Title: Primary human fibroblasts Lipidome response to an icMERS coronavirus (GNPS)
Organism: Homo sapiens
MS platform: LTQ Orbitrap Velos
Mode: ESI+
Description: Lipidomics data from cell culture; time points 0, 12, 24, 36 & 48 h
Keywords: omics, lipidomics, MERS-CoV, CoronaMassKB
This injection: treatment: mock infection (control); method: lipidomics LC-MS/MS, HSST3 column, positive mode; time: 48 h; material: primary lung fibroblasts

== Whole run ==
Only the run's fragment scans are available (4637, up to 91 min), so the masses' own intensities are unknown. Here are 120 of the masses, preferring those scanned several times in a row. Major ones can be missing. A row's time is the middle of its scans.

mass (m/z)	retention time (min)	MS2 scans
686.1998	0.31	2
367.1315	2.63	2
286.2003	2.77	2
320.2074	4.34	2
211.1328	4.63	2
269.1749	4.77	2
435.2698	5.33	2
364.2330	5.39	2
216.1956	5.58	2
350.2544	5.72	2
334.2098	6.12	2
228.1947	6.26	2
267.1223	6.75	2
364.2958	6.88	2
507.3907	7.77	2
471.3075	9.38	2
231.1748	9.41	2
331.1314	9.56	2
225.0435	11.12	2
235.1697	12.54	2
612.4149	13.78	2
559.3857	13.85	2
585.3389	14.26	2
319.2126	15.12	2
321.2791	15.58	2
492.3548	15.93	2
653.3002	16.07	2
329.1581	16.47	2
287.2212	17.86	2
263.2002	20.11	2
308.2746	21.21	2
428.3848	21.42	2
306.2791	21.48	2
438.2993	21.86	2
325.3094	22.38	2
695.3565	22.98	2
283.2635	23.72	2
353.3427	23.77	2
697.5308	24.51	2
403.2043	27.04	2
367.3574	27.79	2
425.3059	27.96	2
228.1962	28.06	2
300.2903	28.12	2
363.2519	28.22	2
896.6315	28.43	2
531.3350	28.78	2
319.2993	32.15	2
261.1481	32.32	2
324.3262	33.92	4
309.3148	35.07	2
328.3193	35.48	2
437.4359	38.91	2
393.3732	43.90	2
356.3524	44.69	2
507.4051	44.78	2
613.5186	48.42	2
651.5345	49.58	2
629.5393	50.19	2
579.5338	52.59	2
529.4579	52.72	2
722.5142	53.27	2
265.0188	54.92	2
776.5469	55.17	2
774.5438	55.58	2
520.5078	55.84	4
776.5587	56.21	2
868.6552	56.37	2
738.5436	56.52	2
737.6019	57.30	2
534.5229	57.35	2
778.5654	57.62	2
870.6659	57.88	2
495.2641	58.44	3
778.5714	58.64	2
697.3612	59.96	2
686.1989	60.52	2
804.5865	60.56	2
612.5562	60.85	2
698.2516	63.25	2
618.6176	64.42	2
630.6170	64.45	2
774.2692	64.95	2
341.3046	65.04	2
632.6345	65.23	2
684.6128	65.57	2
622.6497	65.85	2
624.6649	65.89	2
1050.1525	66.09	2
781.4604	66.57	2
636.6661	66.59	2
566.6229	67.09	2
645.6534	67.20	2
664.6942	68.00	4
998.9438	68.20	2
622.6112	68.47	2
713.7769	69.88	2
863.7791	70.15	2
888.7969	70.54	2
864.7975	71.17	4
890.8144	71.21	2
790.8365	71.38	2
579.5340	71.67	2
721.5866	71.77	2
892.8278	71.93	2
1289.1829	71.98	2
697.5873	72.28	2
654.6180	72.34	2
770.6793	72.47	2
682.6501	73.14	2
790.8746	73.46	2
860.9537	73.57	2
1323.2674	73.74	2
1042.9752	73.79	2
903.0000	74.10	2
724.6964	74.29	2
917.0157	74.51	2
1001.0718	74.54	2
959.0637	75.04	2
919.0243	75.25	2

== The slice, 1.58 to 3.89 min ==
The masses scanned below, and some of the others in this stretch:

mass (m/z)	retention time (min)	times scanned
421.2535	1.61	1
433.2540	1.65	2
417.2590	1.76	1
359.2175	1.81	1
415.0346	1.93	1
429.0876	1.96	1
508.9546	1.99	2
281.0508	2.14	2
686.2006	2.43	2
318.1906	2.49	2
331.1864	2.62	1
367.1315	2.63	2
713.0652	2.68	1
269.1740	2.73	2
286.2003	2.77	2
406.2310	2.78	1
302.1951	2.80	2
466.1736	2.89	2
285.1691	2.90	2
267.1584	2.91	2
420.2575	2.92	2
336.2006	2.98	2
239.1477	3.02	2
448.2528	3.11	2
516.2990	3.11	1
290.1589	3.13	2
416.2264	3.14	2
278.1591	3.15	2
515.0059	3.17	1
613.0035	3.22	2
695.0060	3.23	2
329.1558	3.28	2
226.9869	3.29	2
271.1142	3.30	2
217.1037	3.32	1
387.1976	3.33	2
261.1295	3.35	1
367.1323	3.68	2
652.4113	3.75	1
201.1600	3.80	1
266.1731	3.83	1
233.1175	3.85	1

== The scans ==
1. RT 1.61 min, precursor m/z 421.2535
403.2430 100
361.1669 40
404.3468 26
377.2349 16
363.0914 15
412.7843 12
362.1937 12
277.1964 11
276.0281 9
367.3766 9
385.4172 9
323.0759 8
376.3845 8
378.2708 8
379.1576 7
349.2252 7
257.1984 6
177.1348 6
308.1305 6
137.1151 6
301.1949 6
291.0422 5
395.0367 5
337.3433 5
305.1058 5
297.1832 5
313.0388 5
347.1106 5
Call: Precursor loses H2O to 403.2430. Tentative formulas, best first: C23H37N2O3S+ 0.10. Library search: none.

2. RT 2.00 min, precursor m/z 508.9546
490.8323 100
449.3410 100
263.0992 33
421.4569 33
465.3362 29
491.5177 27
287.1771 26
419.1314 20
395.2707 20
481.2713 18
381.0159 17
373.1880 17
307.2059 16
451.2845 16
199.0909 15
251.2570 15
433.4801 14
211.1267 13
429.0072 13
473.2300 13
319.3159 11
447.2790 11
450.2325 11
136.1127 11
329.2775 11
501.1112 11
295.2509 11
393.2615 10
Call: Likely inorganic or metal-containing ion. This scan alone may not settle the call. Estimated probability 0.77.

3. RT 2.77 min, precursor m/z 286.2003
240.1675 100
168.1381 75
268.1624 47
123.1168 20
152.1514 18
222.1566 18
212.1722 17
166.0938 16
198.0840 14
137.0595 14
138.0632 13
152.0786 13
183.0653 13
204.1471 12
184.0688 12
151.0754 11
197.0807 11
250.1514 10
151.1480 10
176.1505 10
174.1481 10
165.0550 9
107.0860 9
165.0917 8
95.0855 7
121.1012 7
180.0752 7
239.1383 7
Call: Tentative composition C15H28NO4+. This scan alone may not settle the call. Some main peaks are unassigned, so the spectrum may be mixed.

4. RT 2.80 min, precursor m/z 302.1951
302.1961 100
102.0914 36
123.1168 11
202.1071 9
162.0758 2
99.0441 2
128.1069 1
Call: Tentatively CC1(C)CC(OC(=O)CCC(=O)O)CC(C)(C)N1CCO or a related isomer (C15H27NO5, [M+H]+). Estimated probability 0.50.
Peaks: 302.1961 = precursor | 202.1071 = C9H16NO4+ | 162.0758 = C6H12NO4+ | 123.1168 = C9H15+ | 102.0914 = C5H12NO+ | 99.0441 = C5H7O2+

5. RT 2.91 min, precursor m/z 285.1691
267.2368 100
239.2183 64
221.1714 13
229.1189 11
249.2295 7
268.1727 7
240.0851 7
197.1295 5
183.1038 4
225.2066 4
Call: Ion formula C15H25O5+; adduct and structure open. This ion alone may not settle the call. Some main peaks are unassigned, so the spectrum may be mixed.

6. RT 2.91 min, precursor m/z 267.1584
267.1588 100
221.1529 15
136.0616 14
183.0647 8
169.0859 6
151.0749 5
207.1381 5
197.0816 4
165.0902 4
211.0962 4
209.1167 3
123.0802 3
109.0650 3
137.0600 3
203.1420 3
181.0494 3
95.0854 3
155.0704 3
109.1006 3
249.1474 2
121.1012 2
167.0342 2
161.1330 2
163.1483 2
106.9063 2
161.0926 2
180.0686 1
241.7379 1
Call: Ion C15H23O4+, likely [M+H]+ of C15H22O4; structure open. Estimated probability 0.84.
Peaks: 267.1588 = precursor | 249.1474 = C15H21O3+ | 221.1529 = C14H21O2+ | 211.0962 = C11H15O4+ | 209.1167 = C12H17O3+ | 207.1381 = C13H19O2+ | 203.1420 = C14H19O+ | 197.0816 = C10H13O4+ | 183.0647 = C9H11O4+ | 181.0494 = C9H9O4+ | 169.0859 = C9H13O3+ | 167.0342 = C8H7O4+ | 165.0902 = C10H13O2+ | 163.1483 = C12H19+ | 161.1330 = C12H17+ | 155.0704 = C8H11O3+ | 151.0749 = C9H11O2+ | 137.0600 = C8H9O2+ | 123.0802 = C8H11O+ | 121.1012 = C9H13+ | 109.1006 = C8H13+ | 109.0650 = C7H9O+ | 95.0854 = C7H11+

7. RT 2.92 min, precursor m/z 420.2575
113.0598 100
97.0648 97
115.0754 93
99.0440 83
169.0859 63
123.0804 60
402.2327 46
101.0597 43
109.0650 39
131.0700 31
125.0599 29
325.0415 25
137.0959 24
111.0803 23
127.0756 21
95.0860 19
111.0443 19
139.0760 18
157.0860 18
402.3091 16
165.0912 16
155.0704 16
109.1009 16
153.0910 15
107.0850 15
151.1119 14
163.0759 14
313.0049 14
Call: Tentative composition C20H38NO8+. This scan alone may not settle the call. Estimated probability 0.73.
Peaks: 169.0859 = C9H13O3+ | 165.0912 = C10H13O2+ | 163.0759 = C10H11O2+ | 157.0860 = C8H13O3+ | 155.0704 = C8H11O3+ | 153.0910 = C9H13O2+ | 151.1119 = C10H15O+ | 139.0760 = C8H11O2+ | 137.0959 = C9H13O+ | 131.0700 = C6H11O3+ | 127.0756 = C7H11O2+ | 125.0599 = C7H9O2+ | 123.0804 = C8H11O+ | 115.0754 = C6H11O2+ | 113.0598 = C6H9O2+ | 111.0803 = C7H11O+ | 111.0443 = C6H7O2+ | 109.1009 = C8H13+ | 109.0650 = C7H9O+ | 107.0850 = C8H11+ | 101.0597 = C5H9O2+ | 99.0440 = C5H7O2+ | 97.0648 = C6H9O+ | 95.0860 = C7H11+

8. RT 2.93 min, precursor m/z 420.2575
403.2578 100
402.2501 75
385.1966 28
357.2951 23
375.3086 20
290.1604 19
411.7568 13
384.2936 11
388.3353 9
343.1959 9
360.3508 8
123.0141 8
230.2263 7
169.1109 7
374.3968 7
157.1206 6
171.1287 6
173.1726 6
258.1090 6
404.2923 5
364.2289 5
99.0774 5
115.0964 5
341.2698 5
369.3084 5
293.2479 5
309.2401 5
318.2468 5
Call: Tentative composition C20H38NO8+. This scan alone may not settle the call. Estimated probability 0.80.
Peaks: 402.2501 = C20H36NO7+ | 364.2289 = C17H34NO7+ | 309.2401 = C19H33O3+ | 293.2479 = C19H33O2+ | 290.1604 = C13H24NO6+ | 157.1206 = C9H17O2+
Structure candidates for C20H34O8 [M+NH4]+, most likely first: Botcinolide, CCCCC(O)C=CC(=O)OC1C(C)OC(=O)C(C)C(O)C(C)(O)C(O)C1C, p=10% | something else, p=90%

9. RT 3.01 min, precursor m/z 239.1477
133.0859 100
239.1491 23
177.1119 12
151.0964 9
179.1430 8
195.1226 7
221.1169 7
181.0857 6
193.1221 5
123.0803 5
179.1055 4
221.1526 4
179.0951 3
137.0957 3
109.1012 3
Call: [M+H]+ of C10H22O6, probably pentaethylene glycol, OCCOCCOCCOCCOCCO. Estimated probability 0.87. Class: Organooxygen compounds.
Peaks: 239.1491 = precursor | 195.1226 = C8H19O5+ | 177.1119 = C8H17O4+ from *CCOCCOCCOCCO | 151.0964 = C6H15O4+ from *OCCOCCOCCO | 133.0859 = C6H13O3+ from *CCOCCOCCO | 123.0803 = C8H11O+
Structure candidates for C10H22O6 [M+H]+, most likely first: pentaethylene glycol, OCCOCCOCCOCCOCCO, p=87% | something else, p=13%

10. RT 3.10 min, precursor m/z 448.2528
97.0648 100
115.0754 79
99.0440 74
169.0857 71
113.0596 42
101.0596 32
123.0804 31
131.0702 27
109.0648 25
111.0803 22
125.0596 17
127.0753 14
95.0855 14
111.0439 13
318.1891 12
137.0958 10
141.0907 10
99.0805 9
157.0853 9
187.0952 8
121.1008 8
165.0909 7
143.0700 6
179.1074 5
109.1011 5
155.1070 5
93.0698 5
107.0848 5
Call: Tentative composition C21H38NO9+. Estimated probability 0.59.
Peaks: 318.1891 = C15H28NO6+ | 187.0952 = C9H15O4+ | 179.1074 = C11H15O2+ | 169.0857 = C9H13O3+ | 165.0909 = C10H13O2+ | 157.0853 = C8H13O3+ | 155.1070 = C9H15O2+ | 143.0700 = C7H11O3+ | 141.0907 = C8H13O2+ | 137.0958 = C9H13O+ | 131.0702 = C6H11O3+ | 127.0753 = C7H11O2+ | 125.0596 = C7H9O2+ | 123.0804 = C8H11O+ | 121.1008 = C9H13+ | 115.0754 = C6H11O2+ | 113.0596 = C6H9O2+ | 111.0803 = C7H11O+ | 111.0439 = C6H7O2+ | 109.1011 = C8H13+ | 109.0648 = C7H9O+ | 107.0848 = C8H11+ | 101.0596 = C5H9O2+ | 99.0805 = C6H11O+ | 99.0440 = C5H7O2+ | 97.0648 = C6H9O+ | 95.0855 = C7H11+ | 93.0698 = C7H9+

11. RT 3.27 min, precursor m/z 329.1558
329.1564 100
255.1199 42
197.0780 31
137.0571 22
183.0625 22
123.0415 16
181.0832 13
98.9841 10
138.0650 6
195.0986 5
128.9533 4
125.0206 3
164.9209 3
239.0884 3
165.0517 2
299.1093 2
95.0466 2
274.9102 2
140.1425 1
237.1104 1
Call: Ion C14H26NaO7+, likely [M+Na]+ of C14H26O7; structure open. This scan alone may not settle the call. Estimated probability 0.75.
Peaks: 329.1564 = precursor | 239.0884 = C10H16NaO5+ | 197.0780 = C8H14NaO4+ | 195.0986 = C9H16NaO3+ | 183.0625 = C7H12NaO4+ | 181.0832 = C8H14NaO3+ | 165.0517 = C7H10NaO3+ | 137.0571 = C6H10NaO2+ | 125.0206 = C4H6NaO3+ | 123.0415 = C5H8NaO2+

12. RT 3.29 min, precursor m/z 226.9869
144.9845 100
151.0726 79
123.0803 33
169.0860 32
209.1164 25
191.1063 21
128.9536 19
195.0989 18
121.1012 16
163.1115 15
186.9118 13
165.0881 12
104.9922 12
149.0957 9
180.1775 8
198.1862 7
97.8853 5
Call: Likely salt cluster ion: C4H7O5Na4+. Estimated probability 0.97.

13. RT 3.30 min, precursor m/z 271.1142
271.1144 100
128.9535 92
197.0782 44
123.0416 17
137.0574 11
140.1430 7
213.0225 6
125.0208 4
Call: Tentative composition C11H20NaO6+. This spectrum alone may not be enough to confirm it.

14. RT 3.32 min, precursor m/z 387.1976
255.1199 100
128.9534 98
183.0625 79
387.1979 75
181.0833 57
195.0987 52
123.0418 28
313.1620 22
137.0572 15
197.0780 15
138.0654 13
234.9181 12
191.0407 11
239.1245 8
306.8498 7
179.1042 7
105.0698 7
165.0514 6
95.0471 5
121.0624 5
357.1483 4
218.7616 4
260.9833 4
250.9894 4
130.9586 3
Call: Ion C17H32NaO8+, likely [M+Na]+ of C17H32O8; structure open. This scan alone may not settle the call. Estimated probability 0.79.
Peaks: 387.1979 = precursor | 357.1483 = C15H26NaO8+ | 255.1199 = C11H20NaO5+ | 239.1245 = C11H20NaO4+ | 197.0780 = C8H14NaO4+ | 195.0987 = C9H16NaO3+ | 183.0625 = C7H12NaO4+ | 181.0833 = C8H14NaO3+ | 179.1042 = C9H16NaO2+ | 165.0514 = C7H10NaO3+ | 137.0572 = C6H10NaO2+ | 123.0418 = C5H8NaO2+ | 121.0624 = C6H10NaO+ | 105.0698 = C8H9+ | 95.0471 = C4H8NaO+

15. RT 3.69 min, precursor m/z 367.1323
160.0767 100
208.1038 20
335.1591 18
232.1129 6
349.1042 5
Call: Tentatively COC(=O)C(NC(=O)Cc1ccccc1)C1NC(C(=O)O)C(C)(C)S1 (C17H22N2O5S, [M+H]+). This scan alone may not settle the call. Estimated probability 0.66.
Peaks: 335.1591 = C17H23N2O5+ | 160.0767 = C10H10NO+
Structure candidates for C17H22N2O5S [M+H]+, most likely first: COC(=O)C(NC(=O)Cc1ccccc1)C1NC(C(=O)O)C(C)(C)S1, p=66% | something else, p=34%

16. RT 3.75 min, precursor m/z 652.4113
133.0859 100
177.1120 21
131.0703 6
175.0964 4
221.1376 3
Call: [M+NH4]+ of C28H58O15, probably HO-PEG14-OH, OCCOCCOCCOCCOCCOCCOCCOCCOCCOCCOCCOCCOCCOCCO. Estimated probability 0.82. Class: Organooxygen compounds.
Peaks: 177.1120 = C8H17O4+ from *CCOCCOCCOCCO | 175.0964 = C8H15O4+ | 133.0859 = C6H13O3+ from *CCOCCOCCO | 131.0703 = C6H11O3+
Structure candidates for C28H58O15 [M+NH4]+, most likely first: HO-PEG14-OH, OCCOCCOCCOCCOCCOCCOCCOCCOCCOCCOCCOCCOCCOCCO, p=82% | something else, p=18%

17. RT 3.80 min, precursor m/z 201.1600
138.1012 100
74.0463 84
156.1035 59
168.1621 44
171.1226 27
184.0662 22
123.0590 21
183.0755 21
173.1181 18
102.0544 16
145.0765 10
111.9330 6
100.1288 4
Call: Tentative composition C10H21N2O2+. This scan alone may not settle the call. Some main peaks are unassigned, so the spectrum may be mixed.

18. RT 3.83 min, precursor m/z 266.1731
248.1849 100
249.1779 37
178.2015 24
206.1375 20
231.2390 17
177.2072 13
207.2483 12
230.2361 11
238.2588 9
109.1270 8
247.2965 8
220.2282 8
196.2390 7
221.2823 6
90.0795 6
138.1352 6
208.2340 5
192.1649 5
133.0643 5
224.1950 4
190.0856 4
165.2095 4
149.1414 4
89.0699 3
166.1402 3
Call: Ion formula C13H25NNaO3+; adduct and structure open. This ion alone may not settle the call.

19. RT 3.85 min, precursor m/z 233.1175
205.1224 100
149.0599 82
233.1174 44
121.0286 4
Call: Ion C14H17O3+, likely [M+H]+ of C14H16O3; structure open. Estimated probability 0.74.
Peaks: 233.1174 = precursor | 205.1224 = C13H17O2+ | 149.0599 = C9H9O2+ | 121.0286 = C7H5O2+

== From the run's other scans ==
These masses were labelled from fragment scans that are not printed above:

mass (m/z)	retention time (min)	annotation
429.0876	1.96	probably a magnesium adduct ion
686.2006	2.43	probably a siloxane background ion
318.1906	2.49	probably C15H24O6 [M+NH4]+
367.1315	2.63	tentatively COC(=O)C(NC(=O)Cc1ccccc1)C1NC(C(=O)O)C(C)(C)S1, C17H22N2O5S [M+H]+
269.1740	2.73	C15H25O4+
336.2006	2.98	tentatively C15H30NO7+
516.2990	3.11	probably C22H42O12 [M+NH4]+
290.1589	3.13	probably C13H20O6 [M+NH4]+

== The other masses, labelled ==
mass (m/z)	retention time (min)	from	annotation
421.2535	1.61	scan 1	not assigned
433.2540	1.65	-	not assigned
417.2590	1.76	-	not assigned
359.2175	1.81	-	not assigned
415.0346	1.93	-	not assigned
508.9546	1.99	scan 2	probably an inorganic or metal-containing ion
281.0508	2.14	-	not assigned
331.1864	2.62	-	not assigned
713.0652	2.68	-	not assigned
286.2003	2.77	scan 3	tentatively C15H28NO4+ (the spectrum may be mixed)
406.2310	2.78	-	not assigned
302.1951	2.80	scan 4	tentatively CC1(C)CC(OC(=O)CCC(=O)O)CC(C)(C)N1CCO or an isomer, C15H27NO5 [M+H]+, usually a lab contaminant
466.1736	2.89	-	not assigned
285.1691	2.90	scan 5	probably C15H25O5+ (the spectrum may be mixed)
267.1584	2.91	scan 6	probably C15H22O4 [M+H]+
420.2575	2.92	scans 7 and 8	tentatively C20H38NO8+
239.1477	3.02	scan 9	likely pentaethylene glycol, C10H22O6 [M+H]+, usually a lab contaminant
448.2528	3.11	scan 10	tentatively C21H38NO9+
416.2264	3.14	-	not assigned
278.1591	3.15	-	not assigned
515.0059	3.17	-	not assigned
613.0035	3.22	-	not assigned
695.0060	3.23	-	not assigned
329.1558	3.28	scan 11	probably C14H26O7 [M+Na]+
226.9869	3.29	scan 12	probably a salt cluster ion
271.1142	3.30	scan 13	tentatively C11H20NaO6+
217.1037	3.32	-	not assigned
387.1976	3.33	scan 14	probably C17H32O8 [M+Na]+
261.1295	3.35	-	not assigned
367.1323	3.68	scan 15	tentatively COC(=O)C(NC(=O)Cc1ccccc1)C1NC(C(=O)O)C(C)(C)S1, C17H22N2O5S [M+H]+
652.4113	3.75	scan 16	likely HO-PEG14-OH, C28H58O15 [M+NH4]+, usually a lab contaminant
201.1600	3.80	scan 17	tentatively C10H21N2O2+ (the spectrum may be mixed)
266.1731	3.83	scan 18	probably C13H25NNaO3+
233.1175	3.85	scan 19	probably C14H16O3 [M+H]+